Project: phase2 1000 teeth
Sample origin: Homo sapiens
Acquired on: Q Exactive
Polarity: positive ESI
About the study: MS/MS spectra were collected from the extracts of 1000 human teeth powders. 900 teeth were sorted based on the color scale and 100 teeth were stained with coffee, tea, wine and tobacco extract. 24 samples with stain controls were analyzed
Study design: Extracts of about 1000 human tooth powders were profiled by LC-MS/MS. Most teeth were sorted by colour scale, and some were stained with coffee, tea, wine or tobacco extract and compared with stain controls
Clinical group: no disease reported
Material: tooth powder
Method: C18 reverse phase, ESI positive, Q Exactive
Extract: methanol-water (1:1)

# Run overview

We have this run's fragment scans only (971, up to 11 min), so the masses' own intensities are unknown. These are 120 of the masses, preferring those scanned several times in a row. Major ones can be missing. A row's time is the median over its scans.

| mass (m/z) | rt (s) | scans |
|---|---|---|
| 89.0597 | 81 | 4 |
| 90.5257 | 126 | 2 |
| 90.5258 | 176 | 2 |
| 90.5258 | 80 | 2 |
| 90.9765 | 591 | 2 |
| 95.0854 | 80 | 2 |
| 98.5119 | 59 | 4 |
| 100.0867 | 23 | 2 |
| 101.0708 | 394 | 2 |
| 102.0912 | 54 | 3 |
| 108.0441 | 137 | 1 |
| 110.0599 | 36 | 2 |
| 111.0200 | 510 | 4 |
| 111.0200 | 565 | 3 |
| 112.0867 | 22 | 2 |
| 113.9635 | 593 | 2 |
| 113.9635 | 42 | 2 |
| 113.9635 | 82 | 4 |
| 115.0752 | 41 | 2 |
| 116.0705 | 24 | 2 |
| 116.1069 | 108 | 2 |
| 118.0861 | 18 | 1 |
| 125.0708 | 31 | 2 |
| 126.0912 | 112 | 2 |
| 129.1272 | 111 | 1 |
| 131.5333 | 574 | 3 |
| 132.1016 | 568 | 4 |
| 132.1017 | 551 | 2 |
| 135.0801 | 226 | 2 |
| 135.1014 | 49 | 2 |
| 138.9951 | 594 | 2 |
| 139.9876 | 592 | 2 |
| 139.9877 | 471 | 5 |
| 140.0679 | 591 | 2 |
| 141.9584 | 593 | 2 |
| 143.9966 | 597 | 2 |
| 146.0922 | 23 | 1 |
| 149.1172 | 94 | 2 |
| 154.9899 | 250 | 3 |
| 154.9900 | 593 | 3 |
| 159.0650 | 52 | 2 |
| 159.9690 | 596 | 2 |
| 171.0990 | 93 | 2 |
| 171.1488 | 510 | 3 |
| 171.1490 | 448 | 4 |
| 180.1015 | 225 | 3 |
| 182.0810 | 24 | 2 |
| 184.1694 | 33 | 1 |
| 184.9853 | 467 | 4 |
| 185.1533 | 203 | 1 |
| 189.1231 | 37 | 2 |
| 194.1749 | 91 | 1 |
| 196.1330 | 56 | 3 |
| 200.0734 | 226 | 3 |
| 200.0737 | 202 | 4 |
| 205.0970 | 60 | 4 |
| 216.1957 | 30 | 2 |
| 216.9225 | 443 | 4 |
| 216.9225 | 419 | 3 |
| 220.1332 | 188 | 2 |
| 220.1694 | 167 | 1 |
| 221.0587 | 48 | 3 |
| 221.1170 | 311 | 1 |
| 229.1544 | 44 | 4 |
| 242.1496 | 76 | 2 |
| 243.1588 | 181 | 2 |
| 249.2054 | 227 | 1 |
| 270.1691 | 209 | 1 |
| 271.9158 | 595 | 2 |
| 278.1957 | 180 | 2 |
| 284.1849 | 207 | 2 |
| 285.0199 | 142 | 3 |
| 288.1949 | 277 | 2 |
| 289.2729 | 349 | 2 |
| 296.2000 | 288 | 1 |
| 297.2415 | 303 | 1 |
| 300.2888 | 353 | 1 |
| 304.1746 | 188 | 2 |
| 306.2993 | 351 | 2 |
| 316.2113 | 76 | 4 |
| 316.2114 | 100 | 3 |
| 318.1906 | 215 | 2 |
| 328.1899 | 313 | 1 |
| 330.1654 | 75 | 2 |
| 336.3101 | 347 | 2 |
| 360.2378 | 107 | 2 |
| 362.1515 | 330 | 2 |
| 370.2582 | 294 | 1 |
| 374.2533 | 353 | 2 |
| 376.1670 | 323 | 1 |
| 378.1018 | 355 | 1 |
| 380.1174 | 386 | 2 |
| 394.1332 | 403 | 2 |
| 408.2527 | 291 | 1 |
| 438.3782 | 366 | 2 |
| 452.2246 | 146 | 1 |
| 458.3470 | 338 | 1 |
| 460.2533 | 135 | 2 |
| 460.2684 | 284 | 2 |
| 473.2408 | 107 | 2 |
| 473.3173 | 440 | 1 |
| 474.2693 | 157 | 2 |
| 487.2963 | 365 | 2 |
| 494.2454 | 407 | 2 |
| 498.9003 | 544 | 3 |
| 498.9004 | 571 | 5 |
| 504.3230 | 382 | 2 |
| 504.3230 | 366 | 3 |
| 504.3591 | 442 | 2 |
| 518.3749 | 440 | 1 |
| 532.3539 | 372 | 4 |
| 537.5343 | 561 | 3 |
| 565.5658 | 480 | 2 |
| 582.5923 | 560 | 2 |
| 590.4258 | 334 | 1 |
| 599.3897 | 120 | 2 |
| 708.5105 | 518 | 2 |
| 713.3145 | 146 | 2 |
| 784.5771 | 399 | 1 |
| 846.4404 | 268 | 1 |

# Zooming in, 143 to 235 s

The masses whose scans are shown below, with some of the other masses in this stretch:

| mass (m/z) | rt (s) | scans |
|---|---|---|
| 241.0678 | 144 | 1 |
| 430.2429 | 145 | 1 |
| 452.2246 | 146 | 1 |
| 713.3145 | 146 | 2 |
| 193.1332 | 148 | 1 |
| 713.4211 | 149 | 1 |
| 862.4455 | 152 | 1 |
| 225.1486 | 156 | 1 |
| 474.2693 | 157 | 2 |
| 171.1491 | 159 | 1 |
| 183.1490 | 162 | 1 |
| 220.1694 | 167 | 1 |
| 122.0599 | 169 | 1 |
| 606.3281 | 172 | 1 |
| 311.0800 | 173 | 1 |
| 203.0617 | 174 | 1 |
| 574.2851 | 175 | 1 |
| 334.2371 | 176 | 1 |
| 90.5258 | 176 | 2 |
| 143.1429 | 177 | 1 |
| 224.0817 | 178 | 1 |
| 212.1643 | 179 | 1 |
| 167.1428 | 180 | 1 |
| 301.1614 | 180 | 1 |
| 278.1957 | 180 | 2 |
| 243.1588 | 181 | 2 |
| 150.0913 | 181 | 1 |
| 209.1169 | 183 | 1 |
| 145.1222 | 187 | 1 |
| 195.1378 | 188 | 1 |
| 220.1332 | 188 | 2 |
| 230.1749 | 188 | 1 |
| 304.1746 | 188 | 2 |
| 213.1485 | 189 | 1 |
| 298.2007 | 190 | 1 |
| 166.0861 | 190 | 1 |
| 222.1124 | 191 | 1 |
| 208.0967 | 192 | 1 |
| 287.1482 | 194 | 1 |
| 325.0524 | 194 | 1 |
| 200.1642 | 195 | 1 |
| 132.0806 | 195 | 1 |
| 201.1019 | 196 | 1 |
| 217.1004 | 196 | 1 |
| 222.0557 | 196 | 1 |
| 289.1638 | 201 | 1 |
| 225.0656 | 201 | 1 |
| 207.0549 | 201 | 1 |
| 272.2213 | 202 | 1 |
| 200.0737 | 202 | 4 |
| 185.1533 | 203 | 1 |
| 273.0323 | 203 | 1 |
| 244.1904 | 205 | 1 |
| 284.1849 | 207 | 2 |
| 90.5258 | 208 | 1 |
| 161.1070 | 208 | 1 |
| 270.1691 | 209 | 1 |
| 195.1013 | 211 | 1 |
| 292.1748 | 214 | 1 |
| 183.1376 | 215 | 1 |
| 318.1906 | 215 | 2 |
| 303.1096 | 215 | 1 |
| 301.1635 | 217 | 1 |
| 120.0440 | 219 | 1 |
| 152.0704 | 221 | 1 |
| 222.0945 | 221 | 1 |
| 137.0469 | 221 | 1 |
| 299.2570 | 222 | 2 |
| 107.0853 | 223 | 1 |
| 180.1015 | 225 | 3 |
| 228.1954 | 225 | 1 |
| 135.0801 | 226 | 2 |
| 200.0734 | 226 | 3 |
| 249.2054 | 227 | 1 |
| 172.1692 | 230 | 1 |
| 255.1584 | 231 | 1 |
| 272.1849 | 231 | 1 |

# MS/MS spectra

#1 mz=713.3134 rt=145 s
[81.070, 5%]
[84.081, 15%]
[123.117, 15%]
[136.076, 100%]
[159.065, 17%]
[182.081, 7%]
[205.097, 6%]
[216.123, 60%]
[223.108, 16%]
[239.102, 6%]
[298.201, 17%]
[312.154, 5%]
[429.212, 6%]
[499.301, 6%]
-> Ion C34H45N6O11+, likely [M+H]+ of C34H44N6O11; structure open. Estimated probability 0.90. Class: Polypeptides.
Annotated peaks:
81.070 C6H9+
84.081 C5H10N+
123.117 C9H15+
136.076 C8H10NO+
159.065 C7H11O4+
182.081 C9H12NO3+
205.097 C11H13N2O2+
216.123 C10H18NO4+
223.108 C11H15N2O3+
239.102 C11H15N2O4+
298.201 C16H28NO4+
312.154 C14H22N3O5+
Candidates for C34H44N6O11 [M+H]+, with the chance of each:
CC(C)CC(NC(=O)C1CCC(=O)N1)C(=O)NC(CO)C(=O)NC(Cc1ccc(O)cc1)C(=O)NCC(=O)NC(Cc1ccc(O)cc1)C(=O)O (in silico), p=0.14
CCC(C)C(NC(=O)C1CCC(=O)N1)C(=O)NC(CO)C(=O)NC(Cc1ccc(O)cc1)C(=O)NCC(=O)NC(Cc1ccc(O)cc1)C(=O)O (in silico), p=0.04
something else, p=0.82

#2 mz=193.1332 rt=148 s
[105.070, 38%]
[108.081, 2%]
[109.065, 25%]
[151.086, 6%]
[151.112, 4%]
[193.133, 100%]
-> Ion C11H17N2O+, likely [M+H]+ of C11H16N2O; structure open. Estimated probability 0.97.
Annotated peaks:
105.070 C8H9+ loss of C3H8N2O
108.081 C7H10N+ loss of C4H7NO
109.065 C7H9O+ loss of C4H8N2
151.086 C8H11N2O+ loss of C3H6
151.112 C10H15O+ loss of CH2N2
193.133 C11H17N2O+ (precursor)

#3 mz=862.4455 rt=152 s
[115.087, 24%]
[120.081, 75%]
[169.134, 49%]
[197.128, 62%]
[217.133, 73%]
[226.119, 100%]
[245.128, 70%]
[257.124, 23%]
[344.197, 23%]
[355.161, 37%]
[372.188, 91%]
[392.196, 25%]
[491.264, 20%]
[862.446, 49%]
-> Ion C43H60N9O10+, likely [M+H]+ of C43H59N9O10; structure open. Estimated probability 0.94.
Annotated peaks:
115.087 C5H11N2O+
120.081 C8H10N+
169.134 C9H17N2O+
197.128 C10H17N2O2+
217.133 C13H17N2O+
226.119 C10H16N3O3+
245.128 C14H17N2O2+
344.197 C19H26N3O3+
392.196 C23H26N3O3+
862.446 C43H60N9O10+ (precursor)
Candidates for C43H59N9O10 [M+H]+, with the chance of each:
CC(C)C(N)C(=O)N1CCCC1C(=O)NC(Cc1ccccc1)C(=O)NC(Cc1ccccc1)C(=O)N1CCCC1C(=O)NC(CCC(N)=O)C(=O)NC(CCC(N)=O)C(=O)O (in silico), p=0.21
something else, p=0.79

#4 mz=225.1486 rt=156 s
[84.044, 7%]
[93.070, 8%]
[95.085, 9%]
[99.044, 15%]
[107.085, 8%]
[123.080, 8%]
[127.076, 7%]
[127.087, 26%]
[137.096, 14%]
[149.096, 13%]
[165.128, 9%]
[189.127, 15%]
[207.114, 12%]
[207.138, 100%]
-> Ion C13H21O3+, likely [M+H]+ of C13H20O3; structure open. Estimated probability 0.87.
Annotated peaks:
93.070 C7H9+
95.085 C7H11+
99.044 C5H7O2+
107.085 C8H11+
123.080 C8H11O+
127.076 C7H11O2+ loss of C6H10O
137.096 C9H13O+ loss of C4H8O2
149.096 C10H13O+ loss of C3H8O2
165.128 C11H17O+ loss of C2H4O2
189.127 C13H17O+ loss of 2 H2O
207.138 C13H19O2+ loss of H2O

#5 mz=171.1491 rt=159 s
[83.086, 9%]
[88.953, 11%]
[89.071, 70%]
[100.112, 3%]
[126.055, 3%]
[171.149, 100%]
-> Ion C9H19N2O+, likely [M+H]+ of C9H18N2O; structure open. Estimated probability 0.93.
Annotated peaks:
83.086 C6H11+ loss of C3H8N2O
89.071 C3H9N2O+ loss of C6H10
100.112 C6H14N+ loss of C3H5NO
171.149 C9H19N2O+ (precursor)
Candidates for C9H18N2O [M+H]+, with the chance of each:
2-amino-N-cyclohexylpropanamide, CC(N)C(=O)NC1CCCCC1, p=0.08
2-(methylamino)-N-(1-methylcyclopentyl)acetamide, CNCC(=O)NC1(C)CCCC1, p=0.04
1-Cyclohexyl-3-ethylurea, CCNC(=O)NC1CCCCC1, p=0.04
something else, p=0.84

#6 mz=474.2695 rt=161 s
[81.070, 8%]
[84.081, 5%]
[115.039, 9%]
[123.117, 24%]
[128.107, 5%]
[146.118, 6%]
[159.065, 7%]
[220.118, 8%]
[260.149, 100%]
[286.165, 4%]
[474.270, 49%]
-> Ion C23H40NO9+, likely [M+H]+ of C23H39NO9; structure open. Estimated probability 0.94. Class: Carboxylic acids and derivatives.
Annotated peaks:
81.070 C6H9+
84.081 C5H10N+
115.039 C5H7O3+
123.117 C9H15+
128.107 C7H14NO+
146.118 C7H16NO2+
159.065 C7H11O4+
220.118 C9H18NO5+
260.149 C12H22NO5+
286.165 C14H24NO5+
474.270 C23H40NO9+ (precursor)
Candidates for C23H39NO9 [M+H]+, with the chance of each:
COC(=O)CCC(=O)OCCOCCN1C(C)(C)CC(OC(=O)CCC(=O)OC)CC1(C)C (in silico), p=0.22
something else, p=0.78

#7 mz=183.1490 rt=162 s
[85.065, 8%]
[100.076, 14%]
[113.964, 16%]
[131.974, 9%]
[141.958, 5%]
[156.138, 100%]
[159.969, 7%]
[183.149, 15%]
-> Ion C10H19N2O+, likely [M+H]+ of C10H18N2O; structure open. Estimated probability 0.94.
Annotated peaks:
85.065 C5H9O+ loss of C5H10N2
100.076 C5H10NO+ loss of C5H9N
156.138 C9H18NO+ loss of HCN
183.149 C10H19N2O+ (precursor)

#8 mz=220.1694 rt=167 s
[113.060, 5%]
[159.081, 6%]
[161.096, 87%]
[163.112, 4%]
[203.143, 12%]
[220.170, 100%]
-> Ion formula C14H22NO+; adduct and structure open. Estimated probability 1.00.
Annotated peaks:
161.096 C11H13O+ loss of C3H9N
163.112 C11H15O+ loss of C3H7N
203.143 C14H19O+ loss of NH3
220.170 C14H22NO+ (precursor)

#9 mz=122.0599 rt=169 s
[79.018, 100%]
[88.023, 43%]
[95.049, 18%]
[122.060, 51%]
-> Ion formula C7H8NO+; adduct and structure open. Estimated probability 1.00.
Annotated peaks:
79.018 C5H3O+ loss of C2H5N
95.049 C6H7O+ loss of HCN
122.060 C7H8NO+ (precursor)

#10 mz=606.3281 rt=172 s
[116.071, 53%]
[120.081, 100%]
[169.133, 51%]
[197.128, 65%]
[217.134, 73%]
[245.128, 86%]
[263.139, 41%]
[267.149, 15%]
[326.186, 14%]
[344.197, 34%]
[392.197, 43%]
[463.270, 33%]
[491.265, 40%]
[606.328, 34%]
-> Ion C33H44N5O6+, likely [M+H]+ of C33H43N5O6; structure open. Estimated probability 1.00. Class: Polypeptides.
Annotated peaks:
116.071 C5H10NO2+
120.081 C8H10N+
169.133 C9H17N2O+
197.128 C10H17N2O2+
217.134 C13H17N2O+
245.128 C14H17N2O2+
263.139 C14H19N2O3+
267.149 C17H19N2O+
326.186 C19H24N3O2+
344.197 C19H26N3O3+
392.197 C23H26N3O3+
463.270 C27H35N4O3+
491.265 C28H35N4O4+
606.328 C33H44N5O6+ (precursor)
Candidates for C33H43N5O6 [M+H]+, with the chance of each:
CC(C)C(N)C(=O)N1CCCC1C(=O)NC(Cc1ccccc1)C(=O)NC(Cc1ccccc1)C(=O)N1CCCC1C(=O)O (in silico), p=0.22
something else, p=0.78

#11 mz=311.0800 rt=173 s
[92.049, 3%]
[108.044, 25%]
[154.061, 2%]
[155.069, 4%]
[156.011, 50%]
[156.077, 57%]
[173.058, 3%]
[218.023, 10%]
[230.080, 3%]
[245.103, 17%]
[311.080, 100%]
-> [M+H]+ of Sulfadimethoxine (C12H14N4O4S); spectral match. COc1cc(NS(=O)(=O)c2ccc(N)cc2)nc(OC)n1.
Annotated peaks:
92.049 C6H6N+ from *c1ccc(N)cc1
108.044 C6H6NO+
154.061 C6H8N3O2+ from *Nc1cc(OC)nc(OC)n1
156.011 C6H6NO2S+ from *S(=O)(=O)c1ccc(N)cc1
156.077 C6H10N3O2+ from *Nc1cc(OC)nc(OC)n1
218.023 C6H8N3O4S+ from *S(=O)(=O)Nc1cc(OC)nc(OC)n1
245.103 C12H13N4O2+ loss of H2O2S
311.080 C12H15N4O4S+ (precursor)

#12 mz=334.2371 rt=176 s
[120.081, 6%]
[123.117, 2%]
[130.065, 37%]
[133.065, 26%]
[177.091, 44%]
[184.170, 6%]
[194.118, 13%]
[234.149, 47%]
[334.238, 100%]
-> Ion C20H32NO3+, likely [M+H]+ of C20H31NO3; structure open. Estimated probability 0.88. Class: Benzene and substituted derivatives.
Annotated peaks:
120.081 C8H10N+
123.117 C9H15+
130.065 C9H8N+
133.065 C9H9O+
177.091 C11H13O2+
184.170 C11H22NO+
194.118 C11H16NO2+
234.149 C14H20NO2+
334.238 C20H32NO3+ (precursor)

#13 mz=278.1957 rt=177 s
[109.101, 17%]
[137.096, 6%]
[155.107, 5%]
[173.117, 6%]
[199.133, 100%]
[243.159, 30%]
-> Ion formula C13H28NO5+; adduct and structure open. Estimated probability 1.00.
Annotated peaks:
109.101 C8H13+
137.096 C9H13O+
173.117 C9H17O3+
199.133 C11H19O3+
243.159 C13H23O4+ loss of H2O + NH3

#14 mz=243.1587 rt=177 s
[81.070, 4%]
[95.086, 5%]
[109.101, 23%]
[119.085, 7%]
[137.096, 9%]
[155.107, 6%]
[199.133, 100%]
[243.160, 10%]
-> Ion formula C13H23O4+; adduct and structure open. Estimated probability 0.98.
Annotated peaks:
81.070 C6H9+
95.086 C7H11+
109.101 C8H13+
119.085 C9H11+
137.096 C9H13O+
155.107 C9H15O2+ loss of C4H8O2
199.133 C11H19O3+ loss of C2H4O
243.160 C13H23O4+ (precursor)

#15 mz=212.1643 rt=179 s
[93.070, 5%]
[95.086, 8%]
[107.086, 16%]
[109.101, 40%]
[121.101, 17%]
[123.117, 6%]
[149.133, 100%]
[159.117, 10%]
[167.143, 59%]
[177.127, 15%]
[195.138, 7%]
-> Ion formula C12H22NO2+; adduct and structure open. Estimated probability 1.00.
Annotated peaks:
93.070 C7H9+
95.086 C7H11+
107.086 C8H11+
109.101 C8H13+
121.101 C9H13+ loss of C3H9NO2
123.117 C9H15+ loss of C3H7NO2
149.133 C11H17+ loss of CH5NO2
159.117 C12H15+ loss of 2 H2O + NH3
167.143 C11H19O+ loss of CH3NO
177.127 C12H17O+ loss of H2O + NH3
195.138 C12H19O2+ loss of NH3

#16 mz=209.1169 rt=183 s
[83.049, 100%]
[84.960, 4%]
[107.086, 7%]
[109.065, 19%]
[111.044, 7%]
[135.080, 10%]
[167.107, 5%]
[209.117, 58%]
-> Ion formula C12H17O3+; adduct and structure open. Estimated probability 0.99.
Annotated peaks:
83.049 C5H7O+
107.086 C8H11+
109.065 C7H9O+
111.044 C6H7O2+ loss of C6H10O
135.080 C9H11O+ loss of C3H6O2
167.107 C10H15O2+ loss of C2H2O
209.117 C12H17O3+ (precursor)

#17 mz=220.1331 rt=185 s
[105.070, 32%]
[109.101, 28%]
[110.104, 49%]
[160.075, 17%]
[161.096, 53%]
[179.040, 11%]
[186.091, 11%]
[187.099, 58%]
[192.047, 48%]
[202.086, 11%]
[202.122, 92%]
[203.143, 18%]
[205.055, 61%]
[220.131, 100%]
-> Ion formula C13H18NO2+; adduct and structure open. Estimated probability 0.94.
Annotated peaks:
105.070 C8H9+
109.101 C8H13+
160.075 C10H10NO+ loss of C3H8O
161.096 C11H13O+ loss of C2H5NO
186.091 C12H12NO+
187.099 C12H13NO+•
202.122 C13H16NO+ loss of H2O
220.131 C13H18NO2+ (precursor)

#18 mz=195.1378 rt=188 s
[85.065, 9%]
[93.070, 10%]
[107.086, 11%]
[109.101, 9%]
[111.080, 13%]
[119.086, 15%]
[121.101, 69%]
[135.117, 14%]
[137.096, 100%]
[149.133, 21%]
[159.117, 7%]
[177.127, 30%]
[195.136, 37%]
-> Ion formula C12H19O2+; adduct and structure open. Estimated probability 1.00.
Annotated peaks:
85.065 C5H9O+
93.070 C7H9+
107.086 C8H11+ loss of C4H8O2
109.101 C8H13+ loss of C4H6O2
111.080 C7H11O+ loss of C5H8O
119.086 C9H11+ loss of C3H8O2
121.101 C9H13+ loss of C3H6O2
135.117 C10H15+ loss of C2H4O2
137.096 C9H13O+ loss of C3H6O
149.133 C11H17+ loss of CH2O2
159.117 C12H15+ loss of 2 H2O
177.127 C12H17O+ loss of H2O
195.136 C12H19O2+ (precursor)

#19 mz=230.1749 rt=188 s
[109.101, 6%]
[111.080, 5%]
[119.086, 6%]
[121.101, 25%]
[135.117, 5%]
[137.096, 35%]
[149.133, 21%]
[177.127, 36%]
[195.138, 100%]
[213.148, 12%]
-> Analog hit: 2-((1S)-1-Hydroxypentyl)-4-methoxy-2,3-dihydropyran-6-one | CCCCC(O)C1CC(OC)=CC(=O)O1 | [M+NH4]+ | delta -1.9793 | +CH2 -O. So [M+NH4]+ of C12H20O3. Treat the relationship as a lead only.
Annotated peaks:
109.101 C8H13+
111.080 C7H11O+
119.086 C9H11+
121.101 C9H13+
135.117 C10H15+
137.096 C9H13O+
149.133 C11H17+
177.127 C12H17O+ loss of 2 H2O + NH3
195.138 C12H19O2+ loss of H2O + NH3
213.148 C12H21O3+ loss of NH3

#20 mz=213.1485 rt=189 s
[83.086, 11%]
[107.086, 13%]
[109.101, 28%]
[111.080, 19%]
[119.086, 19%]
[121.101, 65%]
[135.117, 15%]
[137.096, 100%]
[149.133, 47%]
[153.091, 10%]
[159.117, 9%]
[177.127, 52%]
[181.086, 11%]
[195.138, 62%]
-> Appears at about the same time as scan 19, and together they fit one molecule, C12H20O3, as [M+NH4]+ there and [M+H]+ here. So this ion is probably C12H21O3+.
Annotated peaks:
107.086 C8H11+
109.101 C8H13+
111.080 C7H11O+
119.086 C9H11+
121.101 C9H13+ loss of C3H8O3
135.117 C10H15+ loss of C2H6O3
137.096 C9H13O+ loss of C3H8O2
149.133 C11H17+ loss of CH2O2 + H2O
153.091 C9H13O2+ loss of C3H8O
159.117 C12H15+ loss of 3 H2O
177.127 C12H17O+ loss of 2 H2O
195.138 C12H19O2+ loss of H2O

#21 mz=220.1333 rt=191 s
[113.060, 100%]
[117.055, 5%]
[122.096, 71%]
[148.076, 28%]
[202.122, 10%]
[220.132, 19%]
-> Ion C13H18NO2+, likely [M+H]+ of C13H17NO2; structure open. Estimated probability 0.98. Class: Benzene and substituted derivatives.
Annotated peaks:
113.060 C6H9O2+
122.096 C8H12N+ loss of C5H6O2
148.076 C9H10NO+ loss of C4H8O
202.122 C13H16NO+ loss of H2O
220.132 C13H18NO2+ (precursor)

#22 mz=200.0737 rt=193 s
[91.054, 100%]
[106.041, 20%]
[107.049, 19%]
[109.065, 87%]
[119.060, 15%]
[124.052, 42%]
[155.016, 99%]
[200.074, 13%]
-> Ion formula C9H14NO2S+; adduct and structure open. Estimated probability 1.00. Class: Benzene and substituted derivatives.
Annotated peaks:
91.054 C7H7+
106.041 C7H6O+•
107.049 C7H7O+ loss of C2H7NOS
109.065 C7H9O+ loss of C2H5NOS
124.052 C7H8O2+•
155.016 C7H7O2S+ loss of C2H7N
200.074 C9H14NO2S+ (precursor)

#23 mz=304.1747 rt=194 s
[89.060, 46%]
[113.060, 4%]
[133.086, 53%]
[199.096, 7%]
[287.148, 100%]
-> Ion formula C14H26NO6+; adduct and structure open. Estimated probability 0.98.
Annotated peaks:
89.060 C4H9O2+
113.060 C6H9O2+
133.086 C6H13O3+
199.096 C10H15O4+
287.148 C14H23O6+ loss of NH3

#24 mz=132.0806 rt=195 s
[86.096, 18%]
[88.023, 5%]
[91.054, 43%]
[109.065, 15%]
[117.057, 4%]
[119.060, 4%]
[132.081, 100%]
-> Ion formula C9H10N+; adduct and structure open. Estimated probability 0.99.
Annotated peaks:
91.054 C7H7+ loss of C2H3N
132.081 C9H10N+ (precursor)

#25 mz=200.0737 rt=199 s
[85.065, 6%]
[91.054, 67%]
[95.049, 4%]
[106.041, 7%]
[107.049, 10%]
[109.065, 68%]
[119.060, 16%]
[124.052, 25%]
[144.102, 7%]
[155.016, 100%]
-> Ion formula C9H14NO2S+; adduct and structure open. Estimated probability 1.00.
Annotated peaks:
85.065 C5H9O+
91.054 C7H7+
95.049 C6H7O+
107.049 C7H7O+ loss of C2H7NOS
109.065 C7H9O+ loss of C2H5NOS
124.052 C7H8O2+•
155.016 C7H7O2S+ loss of C2H7N

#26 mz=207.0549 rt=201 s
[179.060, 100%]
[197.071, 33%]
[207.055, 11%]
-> [M+H-H2O]+ of C13H8N2O2: phenazine-1-carboxylic acid, O=C(O)c1cccc2nc3ccccc3nc12. Estimated probability 0.96.
Annotated peaks:
179.060 C12H7N2+ loss of CO
207.055 C13H7N2O+ (precursor)
Candidates for C13H8N2O2 [M+H-H2O]+, with the chance of each:
phenazine-1-carboxylic acid, O=C(O)c1cccc2nc3ccccc3nc12, p=0.96
something else, p=0.04

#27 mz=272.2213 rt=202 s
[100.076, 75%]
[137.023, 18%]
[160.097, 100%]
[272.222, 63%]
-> Ion C15H30NO3+, likely [M+H]+ of C15H29NO3; structure open. Estimated probability 0.96.
Annotated peaks:
100.076 C5H10NO+
160.097 C7H14NO3+
272.222 C15H30NO3+ (precursor)

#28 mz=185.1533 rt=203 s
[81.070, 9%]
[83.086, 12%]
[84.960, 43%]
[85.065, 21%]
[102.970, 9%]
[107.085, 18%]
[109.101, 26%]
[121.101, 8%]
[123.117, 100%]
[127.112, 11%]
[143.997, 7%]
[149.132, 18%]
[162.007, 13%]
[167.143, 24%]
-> Ion C11H21O2+, likely [M+H]+ of C11H20O2; structure open. Estimated probability 0.94.
Annotated peaks:
81.070 C6H9+
83.086 C6H11+
85.065 C5H9O+
107.085 C8H11+
109.101 C8H13+ loss of C3H8O2
121.101 C9H13+
123.117 C9H15+ loss of C2H6O2
127.112 C8H15O+ loss of C3H6O
149.132 C11H17+ loss of 2 H2O
167.143 C11H19O+ loss of H2O
Candidates for C11H20O2 [M+H]+, with the chance of each:
undecane-2,9-dione, CCC(=O)CCCCCCC(C)=O, p=0.10
CCC(=O)C1(C)CC(O)CC1(C)C, p=0.04
something else, p=0.86

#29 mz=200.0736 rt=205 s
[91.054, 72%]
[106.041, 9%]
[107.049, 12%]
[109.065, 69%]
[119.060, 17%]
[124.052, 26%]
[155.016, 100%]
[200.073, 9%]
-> Ion formula C9H14NO2S+; adduct and structure open. Estimated probability 1.00. Class: Benzene and substituted derivatives.
Annotated peaks:
91.054 C7H7+
107.049 C7H7O+ loss of C2H7NOS
109.065 C7H9O+ loss of C2H5NOS
124.052 C7H8O2+•
155.016 C7H7O2S+ loss of C2H7N
200.073 C9H14NO2S+ (precursor)

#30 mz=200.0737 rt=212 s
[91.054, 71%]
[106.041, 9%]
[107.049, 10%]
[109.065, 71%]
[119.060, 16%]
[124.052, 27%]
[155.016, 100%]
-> Ion formula C9H14NO2S+; adduct and structure open. Estimated probability 1.00. Class: Benzene and substituted derivatives.
Annotated peaks:
91.054 C7H7+
107.049 C7H7O+ loss of C2H7NOS
109.065 C7H9O+ loss of C2H5NOS
124.052 C7H8O2+•
155.016 C7H7O2S+ loss of C2H7N

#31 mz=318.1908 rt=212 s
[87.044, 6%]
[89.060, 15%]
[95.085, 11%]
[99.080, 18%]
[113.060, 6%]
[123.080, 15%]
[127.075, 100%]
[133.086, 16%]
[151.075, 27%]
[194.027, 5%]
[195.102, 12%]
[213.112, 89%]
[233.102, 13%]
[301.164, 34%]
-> Ion C15H28NO6+, likely [M+NH4]+ of C15H24O6; structure open. Estimated probability 0.80.
Annotated peaks:
87.044 C4H7O2+
89.060 C4H9O2+
95.085 C7H11+
99.080 C6H11O+
113.060 C6H9O2+
123.080 C8H11O+
127.075 C7H11O2+
133.086 C6H13O3+
151.075 C9H11O2+
213.112 C11H17O4+
233.102 C10H17O6+ loss of C5H11N
301.164 C15H25O6+ loss of NH3

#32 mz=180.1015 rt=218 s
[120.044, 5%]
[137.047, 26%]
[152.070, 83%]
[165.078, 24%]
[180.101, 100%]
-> Ion formula C10H14NO2+; adduct and structure open. Estimated probability 1.00. Class: Benzene and substituted derivatives.
Annotated peaks:
120.044 C7H6NO+ loss of C3H8O
137.047 C7H7NO2+•
152.070 C8H10NO2+ loss of C2H4
165.078 C9H11NO2+•
180.101 C10H14NO2+ (precursor)

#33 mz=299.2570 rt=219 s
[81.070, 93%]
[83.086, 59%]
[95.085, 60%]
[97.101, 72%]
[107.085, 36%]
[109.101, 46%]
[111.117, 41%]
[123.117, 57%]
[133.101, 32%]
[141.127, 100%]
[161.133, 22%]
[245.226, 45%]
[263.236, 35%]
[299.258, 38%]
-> Ion formula C18H35O3+; adduct and structure open. Estimated probability 1.00.
Annotated peaks:
81.070 C6H9+
83.086 C6H11+
95.085 C7H11+
97.101 C7H13+
107.085 C8H11+
109.101 C8H13+
111.117 C8H15+
123.117 C9H15+
133.101 C10H13+
141.127 C9H17O+
161.133 C12H17+
245.226 C18H29+ loss of 3 H2O
263.236 C18H31O+ loss of 2 H2O
299.258 C18H35O3+ (precursor)

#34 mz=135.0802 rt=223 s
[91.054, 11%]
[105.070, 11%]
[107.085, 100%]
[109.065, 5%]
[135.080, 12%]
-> Ion formula C9H11O+; adduct and structure open. Estimated probability 1.00. Class: Benzene and substituted derivatives.
Annotated peaks:
91.054 C7H7+ loss of C2H4O
105.070 C8H9+ loss of CH2O
107.085 C8H11+ loss of CO
109.065 C7H9O+ loss of C2H2
135.080 C9H11O+ (precursor)

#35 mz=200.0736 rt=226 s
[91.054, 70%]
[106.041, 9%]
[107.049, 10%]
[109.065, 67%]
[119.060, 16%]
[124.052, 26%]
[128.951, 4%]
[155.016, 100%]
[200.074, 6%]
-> Ion formula C9H14NO2S+; adduct and structure open. Estimated probability 1.00.
Annotated peaks:
91.054 C7H7+
107.049 C7H7O+ loss of C2H7NOS
109.065 C7H9O+ loss of C2H5NOS
124.052 C7H8O2+•
155.016 C7H7O2S+ loss of C2H7N
200.074 C9H14NO2S+ (precursor)

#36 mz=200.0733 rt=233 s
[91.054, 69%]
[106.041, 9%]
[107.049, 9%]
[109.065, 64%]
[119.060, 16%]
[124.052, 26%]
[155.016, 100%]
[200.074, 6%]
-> Ion formula C9H14NO2S+; adduct and structure open. Estimated probability 1.00. Class: Benzene and substituted derivatives.
Annotated peaks:
91.054 C7H7+
107.049 C7H7O+ loss of C2H7NOS
109.065 C7H9O+ loss of C2H5NOS
124.052 C7H8O2+•
155.016 C7H7O2S+ loss of C2H7N
200.074 C9H14NO2S+ (precursor)

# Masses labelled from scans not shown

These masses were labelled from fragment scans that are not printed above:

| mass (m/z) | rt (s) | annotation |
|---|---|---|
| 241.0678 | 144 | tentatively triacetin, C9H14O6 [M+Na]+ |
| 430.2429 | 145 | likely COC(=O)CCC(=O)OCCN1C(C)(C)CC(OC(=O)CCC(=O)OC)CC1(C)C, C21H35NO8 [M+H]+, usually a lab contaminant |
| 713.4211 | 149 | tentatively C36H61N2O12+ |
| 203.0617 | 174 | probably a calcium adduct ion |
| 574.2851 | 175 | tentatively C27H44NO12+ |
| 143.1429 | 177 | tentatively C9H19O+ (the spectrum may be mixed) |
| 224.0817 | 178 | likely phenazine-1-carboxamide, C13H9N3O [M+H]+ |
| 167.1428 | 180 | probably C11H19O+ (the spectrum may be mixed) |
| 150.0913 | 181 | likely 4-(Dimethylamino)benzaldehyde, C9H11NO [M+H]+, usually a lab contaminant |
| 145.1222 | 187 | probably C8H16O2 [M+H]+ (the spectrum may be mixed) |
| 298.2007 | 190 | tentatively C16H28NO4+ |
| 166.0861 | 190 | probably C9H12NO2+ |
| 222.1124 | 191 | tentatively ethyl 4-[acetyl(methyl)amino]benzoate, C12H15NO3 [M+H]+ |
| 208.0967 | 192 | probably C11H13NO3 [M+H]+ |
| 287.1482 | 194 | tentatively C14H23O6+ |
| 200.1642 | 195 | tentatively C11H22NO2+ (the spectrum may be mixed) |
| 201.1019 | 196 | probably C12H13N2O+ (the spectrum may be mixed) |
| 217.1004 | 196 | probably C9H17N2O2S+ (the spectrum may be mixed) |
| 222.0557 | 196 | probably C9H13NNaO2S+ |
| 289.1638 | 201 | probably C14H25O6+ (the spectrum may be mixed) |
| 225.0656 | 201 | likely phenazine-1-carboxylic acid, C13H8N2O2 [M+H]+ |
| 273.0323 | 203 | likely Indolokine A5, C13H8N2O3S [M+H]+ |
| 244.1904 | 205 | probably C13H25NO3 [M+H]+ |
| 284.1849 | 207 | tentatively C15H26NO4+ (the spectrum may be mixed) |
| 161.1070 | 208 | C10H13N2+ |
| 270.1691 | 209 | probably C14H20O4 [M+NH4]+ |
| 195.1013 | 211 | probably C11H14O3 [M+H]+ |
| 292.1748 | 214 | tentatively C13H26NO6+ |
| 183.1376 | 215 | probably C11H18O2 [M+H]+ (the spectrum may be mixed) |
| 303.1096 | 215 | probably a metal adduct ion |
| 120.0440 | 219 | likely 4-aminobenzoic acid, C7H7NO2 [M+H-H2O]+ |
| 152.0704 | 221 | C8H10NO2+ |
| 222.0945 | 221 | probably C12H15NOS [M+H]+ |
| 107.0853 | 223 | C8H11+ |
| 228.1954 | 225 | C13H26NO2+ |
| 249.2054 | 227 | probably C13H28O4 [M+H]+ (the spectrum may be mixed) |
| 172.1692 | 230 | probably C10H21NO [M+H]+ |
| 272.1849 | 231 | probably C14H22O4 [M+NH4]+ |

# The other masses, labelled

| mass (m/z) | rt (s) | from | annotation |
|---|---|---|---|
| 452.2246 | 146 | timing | probably [M+Na]+ of the molecule that gives 430.2429 (C21H35NO8), usually a lab contaminant |
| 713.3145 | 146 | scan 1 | probably C34H44N6O11 [M+H]+ |
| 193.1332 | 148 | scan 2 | probably C11H16N2O [M+H]+ |
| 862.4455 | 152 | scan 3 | probably C43H59N9O10 [M+H]+ |
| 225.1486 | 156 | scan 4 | probably C13H20O3 [M+H]+ |
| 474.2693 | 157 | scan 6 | probably C23H39NO9 [M+H]+ |
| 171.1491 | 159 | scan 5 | probably C9H18N2O [M+H]+ |
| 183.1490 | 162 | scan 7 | probably C10H18N2O [M+H]+ |
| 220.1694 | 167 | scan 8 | C14H22NO+ |
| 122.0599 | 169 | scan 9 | C7H8NO+ |
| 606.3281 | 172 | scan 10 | probably C33H43N5O6 [M+H]+ |
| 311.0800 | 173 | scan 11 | putatively Sulfadimethoxine, C12H14N4O4S [M+H]+, often an added standard |
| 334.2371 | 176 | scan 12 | probably C20H31NO3 [M+H]+ |
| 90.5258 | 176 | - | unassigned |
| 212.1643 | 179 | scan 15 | C12H22NO2+ |
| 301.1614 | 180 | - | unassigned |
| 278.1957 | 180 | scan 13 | C13H28NO5+ |
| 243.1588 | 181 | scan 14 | C13H23O4+ |
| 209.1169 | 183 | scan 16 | C12H17O3+ |
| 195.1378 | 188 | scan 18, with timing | probably [M+H-H2O]+ of the molecule that gives 213.1485 (C12H20O3) |
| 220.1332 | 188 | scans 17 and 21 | probably C13H17NO2 [M+H]+ |
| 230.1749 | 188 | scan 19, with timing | probably [M+NH4]+ of the molecule that gives 213.1485 (C12H20O3) |
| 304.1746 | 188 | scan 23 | C14H26NO6+ |
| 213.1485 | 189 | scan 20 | probably C12H20O3 [M+H]+ |
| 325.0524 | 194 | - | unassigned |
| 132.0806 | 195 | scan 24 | C9H10N+ |
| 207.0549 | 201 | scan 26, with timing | probably [M+H-H2O]+ of the molecule that gives 225.0656 (likely phenazine-1-carboxylic acid) |
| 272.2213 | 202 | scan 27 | probably C15H29NO3 [M+H]+ |
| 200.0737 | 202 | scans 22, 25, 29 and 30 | C9H14NO2S+ |
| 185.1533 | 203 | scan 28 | probably C11H20O2 [M+H]+ |
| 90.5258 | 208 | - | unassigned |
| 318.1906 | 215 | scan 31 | probably C15H24O6 [M+NH4]+ |
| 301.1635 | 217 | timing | probably [M+H]+ of the molecule that gives 318.1906 (C15H24O6) |
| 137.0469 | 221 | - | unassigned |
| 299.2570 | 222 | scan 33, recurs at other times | C18H35O3+ (perhaps background, or a peak's tail) |
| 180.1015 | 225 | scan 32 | C10H14NO2+ |
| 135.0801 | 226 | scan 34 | C9H11O+ |
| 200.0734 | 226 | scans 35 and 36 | C9H14NO2S+ |
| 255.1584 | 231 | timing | probably [M+H]+ of the molecule that gives 272.1849 (C14H22O4) |

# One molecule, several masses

- At 145 s, 2 masses probably come from one molecule, likely COC(=O)CCC(=O)OCCN1C(C)(C)CC(OC(=O)CCC(=O)OC)CC1(C)C (C21H35NO8), usually a lab contaminant: 430.2429 [M+H]+ and 452.2246 [M+Na]+.
- At 189 s, 3 masses probably come from one molecule, C12H20O3: 213.1485 [M+H]+, 230.1749 [M+NH4]+ and 195.1378 [M+H-H2O]+.
- At 201 s, 2 masses probably come from one molecule, likely phenazine-1-carboxylic acid (C13H8N2O2): 225.0656 [M+H]+ and 207.0549 [M+H-H2O]+.
- At 215 s, 2 masses probably come from one molecule, C15H24O6: 318.1906 [M+NH4]+ and 301.1635 [M+H]+.
- At 231 s, 2 masses probably come from one molecule, C14H22O4: 272.1849 [M+NH4]+ and 255.1584 [M+H]+.